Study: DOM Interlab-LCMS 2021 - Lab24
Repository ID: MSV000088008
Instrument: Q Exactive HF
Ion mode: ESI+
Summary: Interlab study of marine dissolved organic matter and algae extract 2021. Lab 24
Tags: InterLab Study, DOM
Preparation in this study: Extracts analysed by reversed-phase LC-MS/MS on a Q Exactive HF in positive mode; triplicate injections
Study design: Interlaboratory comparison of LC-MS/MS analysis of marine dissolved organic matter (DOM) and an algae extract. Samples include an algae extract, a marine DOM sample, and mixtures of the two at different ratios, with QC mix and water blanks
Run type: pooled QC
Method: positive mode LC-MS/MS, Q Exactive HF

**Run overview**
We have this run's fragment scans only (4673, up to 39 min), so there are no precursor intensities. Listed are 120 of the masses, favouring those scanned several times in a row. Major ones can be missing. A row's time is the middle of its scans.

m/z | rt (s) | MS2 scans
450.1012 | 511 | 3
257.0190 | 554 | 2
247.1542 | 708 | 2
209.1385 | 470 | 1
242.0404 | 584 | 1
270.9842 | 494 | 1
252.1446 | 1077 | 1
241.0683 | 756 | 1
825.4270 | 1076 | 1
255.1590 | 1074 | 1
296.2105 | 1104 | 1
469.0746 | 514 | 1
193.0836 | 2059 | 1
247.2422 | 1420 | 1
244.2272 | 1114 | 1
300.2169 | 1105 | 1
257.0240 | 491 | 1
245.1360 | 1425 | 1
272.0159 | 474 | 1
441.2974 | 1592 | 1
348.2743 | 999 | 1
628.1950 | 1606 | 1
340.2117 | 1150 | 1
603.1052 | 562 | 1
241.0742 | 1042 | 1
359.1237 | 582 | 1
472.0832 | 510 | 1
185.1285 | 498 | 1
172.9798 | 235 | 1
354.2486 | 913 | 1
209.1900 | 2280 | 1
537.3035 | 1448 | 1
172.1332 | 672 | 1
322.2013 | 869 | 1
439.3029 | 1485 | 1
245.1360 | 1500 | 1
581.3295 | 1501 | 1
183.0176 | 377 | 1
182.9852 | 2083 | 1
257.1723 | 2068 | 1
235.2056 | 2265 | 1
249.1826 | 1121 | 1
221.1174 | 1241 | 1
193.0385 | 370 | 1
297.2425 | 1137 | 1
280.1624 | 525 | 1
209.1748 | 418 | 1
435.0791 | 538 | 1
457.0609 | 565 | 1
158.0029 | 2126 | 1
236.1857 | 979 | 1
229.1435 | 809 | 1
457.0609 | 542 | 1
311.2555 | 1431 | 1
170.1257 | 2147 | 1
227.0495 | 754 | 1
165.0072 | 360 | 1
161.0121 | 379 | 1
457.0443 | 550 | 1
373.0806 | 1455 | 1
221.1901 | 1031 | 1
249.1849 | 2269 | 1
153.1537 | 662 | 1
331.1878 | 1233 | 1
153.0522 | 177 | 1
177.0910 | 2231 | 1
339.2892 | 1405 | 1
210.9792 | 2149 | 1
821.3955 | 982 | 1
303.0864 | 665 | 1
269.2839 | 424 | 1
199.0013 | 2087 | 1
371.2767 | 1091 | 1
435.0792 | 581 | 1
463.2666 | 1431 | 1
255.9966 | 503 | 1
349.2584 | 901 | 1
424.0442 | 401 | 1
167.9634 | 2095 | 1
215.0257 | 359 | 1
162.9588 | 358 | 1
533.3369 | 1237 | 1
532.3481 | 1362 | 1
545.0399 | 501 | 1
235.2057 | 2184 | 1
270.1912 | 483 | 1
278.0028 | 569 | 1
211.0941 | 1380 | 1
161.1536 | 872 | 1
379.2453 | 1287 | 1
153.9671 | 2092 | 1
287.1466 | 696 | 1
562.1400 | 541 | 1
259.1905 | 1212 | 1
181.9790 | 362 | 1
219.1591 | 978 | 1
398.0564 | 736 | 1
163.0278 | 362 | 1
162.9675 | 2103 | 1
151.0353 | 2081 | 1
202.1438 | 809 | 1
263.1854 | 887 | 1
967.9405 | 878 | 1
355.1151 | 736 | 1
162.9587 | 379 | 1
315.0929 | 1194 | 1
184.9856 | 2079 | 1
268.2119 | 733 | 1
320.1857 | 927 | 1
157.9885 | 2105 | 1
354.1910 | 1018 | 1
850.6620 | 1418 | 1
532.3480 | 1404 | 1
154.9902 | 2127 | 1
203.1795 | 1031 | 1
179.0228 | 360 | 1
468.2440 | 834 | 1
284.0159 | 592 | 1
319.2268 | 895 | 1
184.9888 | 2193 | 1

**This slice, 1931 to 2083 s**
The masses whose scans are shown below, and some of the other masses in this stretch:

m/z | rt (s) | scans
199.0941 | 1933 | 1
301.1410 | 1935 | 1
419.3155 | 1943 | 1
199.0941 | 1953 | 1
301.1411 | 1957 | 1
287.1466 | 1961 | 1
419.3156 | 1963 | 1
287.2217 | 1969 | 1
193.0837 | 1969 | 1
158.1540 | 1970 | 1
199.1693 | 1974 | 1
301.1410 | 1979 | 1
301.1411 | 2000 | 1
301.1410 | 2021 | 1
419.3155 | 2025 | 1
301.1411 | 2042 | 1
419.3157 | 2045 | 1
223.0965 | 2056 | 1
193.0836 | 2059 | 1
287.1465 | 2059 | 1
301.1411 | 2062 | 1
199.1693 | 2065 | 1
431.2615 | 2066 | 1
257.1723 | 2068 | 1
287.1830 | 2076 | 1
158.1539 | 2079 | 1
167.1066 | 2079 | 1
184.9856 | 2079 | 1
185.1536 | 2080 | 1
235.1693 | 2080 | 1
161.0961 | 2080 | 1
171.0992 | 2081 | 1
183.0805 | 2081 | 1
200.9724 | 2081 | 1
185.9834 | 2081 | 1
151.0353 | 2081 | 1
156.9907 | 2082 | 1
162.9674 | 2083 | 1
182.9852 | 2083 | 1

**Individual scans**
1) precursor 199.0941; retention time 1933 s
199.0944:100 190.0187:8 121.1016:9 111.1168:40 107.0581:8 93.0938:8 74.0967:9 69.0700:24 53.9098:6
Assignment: Small ions: 69.0700 C5H9+. No formula scored well. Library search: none.

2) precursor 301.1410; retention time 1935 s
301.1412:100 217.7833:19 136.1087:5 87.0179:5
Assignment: Ion formula C16H22NaO4+; adduct and structure open. Another ion of the same compound would help confirm this.

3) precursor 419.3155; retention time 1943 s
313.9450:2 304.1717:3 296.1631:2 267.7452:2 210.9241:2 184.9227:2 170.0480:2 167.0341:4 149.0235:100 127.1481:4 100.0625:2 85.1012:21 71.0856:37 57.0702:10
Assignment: Small ions: 85.1012 C6H13+, 71.0856 C5H11+, 57.0702 C4H9+. Candidate ion formulas, none certain: C26H43O4+ 0.89. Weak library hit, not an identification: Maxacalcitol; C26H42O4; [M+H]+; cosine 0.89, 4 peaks. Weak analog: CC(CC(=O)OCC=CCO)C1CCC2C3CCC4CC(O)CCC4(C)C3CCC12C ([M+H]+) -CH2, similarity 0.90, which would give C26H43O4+.

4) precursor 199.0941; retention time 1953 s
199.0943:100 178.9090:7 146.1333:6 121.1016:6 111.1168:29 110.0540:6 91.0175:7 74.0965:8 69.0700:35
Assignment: Ion formula probably C8H16NaO4+.

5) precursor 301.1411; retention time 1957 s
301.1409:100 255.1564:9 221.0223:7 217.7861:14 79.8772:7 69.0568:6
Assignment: Ion formula C16H22NaO4+; adduct and structure open. Another ion of the same compound would help confirm this.

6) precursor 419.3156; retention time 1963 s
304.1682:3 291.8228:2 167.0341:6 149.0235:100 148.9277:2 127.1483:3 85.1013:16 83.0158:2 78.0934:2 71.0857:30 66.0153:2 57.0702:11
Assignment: Small ions: 85.1013 C6H13+, 71.0857 C5H11+, 57.0702 C4H9+. Candidate ion formulas, none certain: C26H43O4+ 0.90. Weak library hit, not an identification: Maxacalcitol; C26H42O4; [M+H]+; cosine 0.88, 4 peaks. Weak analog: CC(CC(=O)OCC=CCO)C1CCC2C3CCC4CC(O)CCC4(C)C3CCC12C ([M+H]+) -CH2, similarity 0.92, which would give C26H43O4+.

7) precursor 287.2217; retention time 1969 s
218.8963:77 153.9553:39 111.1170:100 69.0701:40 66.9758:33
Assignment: Fragment formulas: 111.1170 C8H15+, 69.0701 C5H9+. Likely 2,2,4-Trimethyl-1,3-pentadienol diisobutyrate, CC(C)C(=O)OCC(C)(C)C(OC(=O)C(C)C)C(C)C (C16H30O4, [M+H]+).

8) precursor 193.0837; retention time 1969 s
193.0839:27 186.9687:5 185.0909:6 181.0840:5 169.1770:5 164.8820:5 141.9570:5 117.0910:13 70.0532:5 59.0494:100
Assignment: Small ions: 117.0910 C6H13O2+, 59.0494 C3H7O+. No formula scored well. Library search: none.

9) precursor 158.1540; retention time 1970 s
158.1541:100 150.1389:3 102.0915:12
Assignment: Neutral losses: C4H8 to 102.0915. C9H20NO+; most likely C9H19NO as [M+H]+. No structure assigned. A better scan would help confirm this.

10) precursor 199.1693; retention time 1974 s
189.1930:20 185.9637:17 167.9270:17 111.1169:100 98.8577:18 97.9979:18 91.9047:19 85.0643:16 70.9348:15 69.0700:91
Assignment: Assigned ions: 111.1169 C8H15+, 85.0643 C5H9O+, 69.0700 C5H9+. C12H23O2+; most likely C12H22O2 as [M+H]+. No structure assigned.
Chance of each structure: 1-Octen-3-yl butyrate, C=CC(CCCCC)OC(=O)CCC as [M+H]+ 0.05; CC(C)C(=O)OCC(C)(C)C(O)C(C)C as [M+H-H2O]+ 0.03; CCC=C(C)C(CC)OC(=O)CCC as [M+H]+ (in silico) 0.03; not listed 0.89

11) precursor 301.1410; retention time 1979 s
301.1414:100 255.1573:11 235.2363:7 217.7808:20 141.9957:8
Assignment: Ion formula C16H22NaO4+; adduct and structure open. Another ion of the same compound would help confirm this.

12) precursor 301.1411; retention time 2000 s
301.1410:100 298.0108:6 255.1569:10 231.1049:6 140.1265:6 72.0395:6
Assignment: Ion formula C16H22NaO4+; adduct and structure open. Another ion of the same compound would help confirm this.

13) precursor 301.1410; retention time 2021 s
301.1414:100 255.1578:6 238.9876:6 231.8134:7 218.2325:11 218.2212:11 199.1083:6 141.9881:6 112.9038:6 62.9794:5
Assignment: Ion formula C16H22NaO4+; adduct and structure open. Another ion of the same compound would help confirm this.

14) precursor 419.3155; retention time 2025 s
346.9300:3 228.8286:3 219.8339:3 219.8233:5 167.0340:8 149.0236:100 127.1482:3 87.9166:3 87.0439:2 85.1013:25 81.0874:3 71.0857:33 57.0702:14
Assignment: Small ions: 85.1013 C6H13+, 71.0857 C5H11+, 57.0702 C4H9+. Candidate ion formulas, none certain: C26H43O4+ 0.89. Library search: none. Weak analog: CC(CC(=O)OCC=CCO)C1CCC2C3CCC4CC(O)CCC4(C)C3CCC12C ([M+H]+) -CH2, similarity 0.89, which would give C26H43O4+.

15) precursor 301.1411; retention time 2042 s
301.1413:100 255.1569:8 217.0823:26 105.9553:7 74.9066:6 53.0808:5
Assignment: Ion formula C16H22NaO4+; adduct and structure open. Another ion of the same compound would help confirm this.

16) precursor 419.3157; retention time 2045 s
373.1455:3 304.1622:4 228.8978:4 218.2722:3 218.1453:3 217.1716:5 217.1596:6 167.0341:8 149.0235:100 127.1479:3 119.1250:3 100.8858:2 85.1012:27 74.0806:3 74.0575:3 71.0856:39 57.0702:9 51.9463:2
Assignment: Small ions: 85.1012 C6H13+, 71.0856 C5H11+, 57.0702 C4H9+. Candidate ion formulas, none certain: C26H43O4+ 0.86. If right, neutral C26H42O4, [M+H]+. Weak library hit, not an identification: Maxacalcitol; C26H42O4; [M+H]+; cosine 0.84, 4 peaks.

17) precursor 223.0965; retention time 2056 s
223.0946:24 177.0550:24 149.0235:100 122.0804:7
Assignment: Neutral losses: C2H6O to 177.0550. Fragment formulas: 177.0550 C10H9O3+, 149.0235 C8H5O3+. Tentatively Diethyl phthalate, CCOC(=O)c1ccccc1C(=O)OCC (C12H14O4, [M+H]+). Class: Benzene and substituted derivatives.
Chance of each structure for C12H14O4 [M+H]+: Diethyl phthalate, CCOC(=O)c1ccccc1C(=O)OCC 0.54; Monobutyl phthalate, CCCCOC(=O)c1ccccc1C(=O)O 0.06; not listed 0.40

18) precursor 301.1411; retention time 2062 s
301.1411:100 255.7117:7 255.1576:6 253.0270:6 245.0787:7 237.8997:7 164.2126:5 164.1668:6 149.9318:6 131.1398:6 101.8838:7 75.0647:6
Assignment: Neutral losses: C4H8 to 245.0787. Ion formula C16H22NaO4+; adduct and structure open. Another ion of the same compound would help confirm this.

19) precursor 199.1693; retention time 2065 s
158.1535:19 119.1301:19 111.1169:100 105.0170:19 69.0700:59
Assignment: Assigned product ions: 111.1169 C8H15+, 69.0700 C5H9+. C12H23O2+; most likely C12H22O2 as [M+H]+. No structure assigned.
Chance of each structure for C12H22O2 [M+H]+: 1-Octen-3-yl butyrate, C=CC(CCCCC)OC(=O)CCC 0.34; not listed 0.66

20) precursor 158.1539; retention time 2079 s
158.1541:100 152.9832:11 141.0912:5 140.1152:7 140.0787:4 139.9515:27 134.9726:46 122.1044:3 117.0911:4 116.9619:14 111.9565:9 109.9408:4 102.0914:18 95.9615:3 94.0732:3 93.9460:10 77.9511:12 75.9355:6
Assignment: Neutral losses: C4H8 to 102.0914. Ion formula C9H20NO+; adduct and structure open. A better scan would help confirm this.

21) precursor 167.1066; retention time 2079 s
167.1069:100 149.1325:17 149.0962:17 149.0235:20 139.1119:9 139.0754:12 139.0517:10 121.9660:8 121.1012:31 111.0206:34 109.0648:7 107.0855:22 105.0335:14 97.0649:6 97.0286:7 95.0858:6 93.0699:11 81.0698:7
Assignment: Neutral losses: H2O to 149.0962, C2H4 to 139.0754, CH2O2 to 121.1012, C2H4O2 to 107.0855. Peaks explained: 149.0962 C10H13O+, 121.1012 C9H13+, 107.0855 C8H11+. C10H15O2+; most likely C10H14O2 as [M+H]+. No structure assigned.

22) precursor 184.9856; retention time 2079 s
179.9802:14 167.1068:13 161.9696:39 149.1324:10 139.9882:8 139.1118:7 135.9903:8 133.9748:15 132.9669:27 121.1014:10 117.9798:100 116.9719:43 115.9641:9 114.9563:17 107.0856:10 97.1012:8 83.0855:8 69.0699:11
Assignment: Reads as inorganic or metal-containing ion.

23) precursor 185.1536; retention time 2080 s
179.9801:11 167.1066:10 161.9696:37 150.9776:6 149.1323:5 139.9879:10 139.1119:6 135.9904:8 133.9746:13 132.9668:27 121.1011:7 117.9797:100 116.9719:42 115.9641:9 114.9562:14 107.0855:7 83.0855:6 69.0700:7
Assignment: Ion formula C11H21O2+; adduct and structure open. A better scan would help confirm this. Some main peaks are unassigned, so the spectrum may be mixed.

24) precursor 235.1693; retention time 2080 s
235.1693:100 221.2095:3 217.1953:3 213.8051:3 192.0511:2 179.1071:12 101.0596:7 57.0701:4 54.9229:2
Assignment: Neutral losses: C4H8 to 179.1071. C15H23O2+; most likely C15H22O2 as [M+H]+. No structure assigned. A better scan would help confirm this.
Chance of each structure for C15H22O2 [M+H]+: 3,5-Ditert-butyl-4-hydroxybenzaldehyde, CC(C)(C)c1cc(C=O)cc(C(C)(C)C)c1O 0.24; butyl 4-tert-butylbenzoate, CCCCOC(=O)c1ccc(C(C)(C)C)cc1 0.03; not listed 0.73

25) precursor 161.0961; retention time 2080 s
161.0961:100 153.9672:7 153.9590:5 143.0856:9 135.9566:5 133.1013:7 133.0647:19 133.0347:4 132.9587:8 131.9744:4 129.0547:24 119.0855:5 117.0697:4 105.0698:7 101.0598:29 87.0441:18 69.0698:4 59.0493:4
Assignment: Neutral losses: H2O to 143.0856, CO to 133.1013, C2H4 to 133.0647, C2H2O to 119.0855. Assigned product ions: 143.0856 C11H11+, 133.0647 C9H9O+. Ion formula probably C11H13O+.

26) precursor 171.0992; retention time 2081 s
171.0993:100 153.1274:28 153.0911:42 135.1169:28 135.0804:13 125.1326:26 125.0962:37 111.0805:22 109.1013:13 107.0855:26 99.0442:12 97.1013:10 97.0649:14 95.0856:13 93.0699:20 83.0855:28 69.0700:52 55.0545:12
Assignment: Small ions: 99.0442 C5H7O2+, 97.0649 C6H9O+. No formula scored well. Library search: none.

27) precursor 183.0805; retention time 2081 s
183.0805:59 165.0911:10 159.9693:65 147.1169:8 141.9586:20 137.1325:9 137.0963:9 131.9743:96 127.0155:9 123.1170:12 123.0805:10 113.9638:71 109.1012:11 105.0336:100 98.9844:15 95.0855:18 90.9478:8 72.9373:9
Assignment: Neutral losses: C6H6 to 105.0336. Tentatively Benzophenone, O=C(c1ccccc1)c1ccccc1 (C13H10O, [M+H]+). Some main peaks are unassigned, so the spectrum may be mixed.

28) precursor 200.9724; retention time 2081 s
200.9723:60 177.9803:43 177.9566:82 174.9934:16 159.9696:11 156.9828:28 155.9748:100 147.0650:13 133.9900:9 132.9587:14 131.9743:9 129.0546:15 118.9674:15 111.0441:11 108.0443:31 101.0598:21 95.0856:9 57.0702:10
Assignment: Neutral losses: CO2 to 156.9828. No formula scored well. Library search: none.

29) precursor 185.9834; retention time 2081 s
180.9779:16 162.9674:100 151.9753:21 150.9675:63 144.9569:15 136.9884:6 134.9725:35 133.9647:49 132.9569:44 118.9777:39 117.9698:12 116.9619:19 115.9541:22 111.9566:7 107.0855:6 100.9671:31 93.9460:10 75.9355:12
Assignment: Reads as inorganic or metal-containing ion.

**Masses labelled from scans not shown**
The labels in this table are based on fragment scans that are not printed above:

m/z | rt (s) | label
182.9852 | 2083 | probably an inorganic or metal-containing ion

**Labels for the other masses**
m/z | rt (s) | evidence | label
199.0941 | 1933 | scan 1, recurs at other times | unassigned (perhaps background, or a peak's tail)
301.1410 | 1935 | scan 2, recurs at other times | probably C16H22NaO4+ (perhaps background, or a peak's tail)
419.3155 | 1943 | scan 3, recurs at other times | unassigned (perhaps background, or a peak's tail)
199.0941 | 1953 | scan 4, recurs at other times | tentatively C8H16NaO4+ (perhaps background, or a peak's tail)
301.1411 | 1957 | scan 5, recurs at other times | probably C16H22NaO4+ (perhaps background, or a peak's tail)
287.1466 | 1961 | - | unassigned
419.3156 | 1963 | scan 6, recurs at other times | unassigned (perhaps background, or a peak's tail)
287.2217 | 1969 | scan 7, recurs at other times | likely 2,2,4-Trimethyl-1,3-pentadienol diisobutyrate, C16H30O4 [M+H]+, usually a lab contaminant (perhaps background, or a peak's tail)
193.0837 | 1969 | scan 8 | unassigned
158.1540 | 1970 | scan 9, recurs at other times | probably C9H19NO [M+H]+ (perhaps background, or a peak's tail)
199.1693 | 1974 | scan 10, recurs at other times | probably C12H22O2 [M+H]+ (perhaps background, or a peak's tail)
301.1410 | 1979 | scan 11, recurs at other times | probably C16H22NaO4+ (perhaps background, or a peak's tail)
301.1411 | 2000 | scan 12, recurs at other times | probably C16H22NaO4+ (perhaps background, or a peak's tail)
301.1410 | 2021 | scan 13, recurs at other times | probably C16H22NaO4+ (perhaps background, or a peak's tail)
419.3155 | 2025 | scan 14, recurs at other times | unassigned (perhaps background, or a peak's tail)
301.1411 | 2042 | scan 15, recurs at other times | probably C16H22NaO4+ (perhaps background, or a peak's tail)
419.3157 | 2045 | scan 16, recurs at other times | unassigned (perhaps background, or a peak's tail)
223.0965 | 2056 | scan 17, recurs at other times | tentatively Diethyl phthalate, C12H14O4 [M+H]+, usually a lab contaminant (perhaps background, or a peak's tail)
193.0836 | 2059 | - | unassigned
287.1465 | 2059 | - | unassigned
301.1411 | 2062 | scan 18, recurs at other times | probably C16H22NaO4+ (perhaps background, or a peak's tail)
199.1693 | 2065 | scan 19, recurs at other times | probably C12H22O2 [M+H]+ (perhaps background, or a peak's tail)
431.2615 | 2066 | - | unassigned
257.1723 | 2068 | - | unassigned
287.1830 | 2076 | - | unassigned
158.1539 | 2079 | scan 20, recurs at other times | probably C9H20NO+ (perhaps background, or a peak's tail)
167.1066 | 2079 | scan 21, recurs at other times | probably C10H14O2 [M+H]+ (perhaps background, or a peak's tail)
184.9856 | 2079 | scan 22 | probably an inorganic or metal-containing ion
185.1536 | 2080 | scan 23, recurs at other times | probably C11H21O2+ (the spectrum may be mixed) (perhaps background, or a peak's tail)
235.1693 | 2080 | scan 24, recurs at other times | probably C15H22O2 [M+H]+ (perhaps background, or a peak's tail)
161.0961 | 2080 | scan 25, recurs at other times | tentatively C11H13O+ (perhaps background, or a peak's tail)
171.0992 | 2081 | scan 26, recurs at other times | unassigned (perhaps background, or a peak's tail)
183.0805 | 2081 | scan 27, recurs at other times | tentatively Benzophenone, C13H10O [M+H]+ (the spectrum may be mixed), usually a lab contaminant (perhaps background, or a peak's tail)
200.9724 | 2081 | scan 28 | unassigned
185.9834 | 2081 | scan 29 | probably an inorganic or metal-containing ion
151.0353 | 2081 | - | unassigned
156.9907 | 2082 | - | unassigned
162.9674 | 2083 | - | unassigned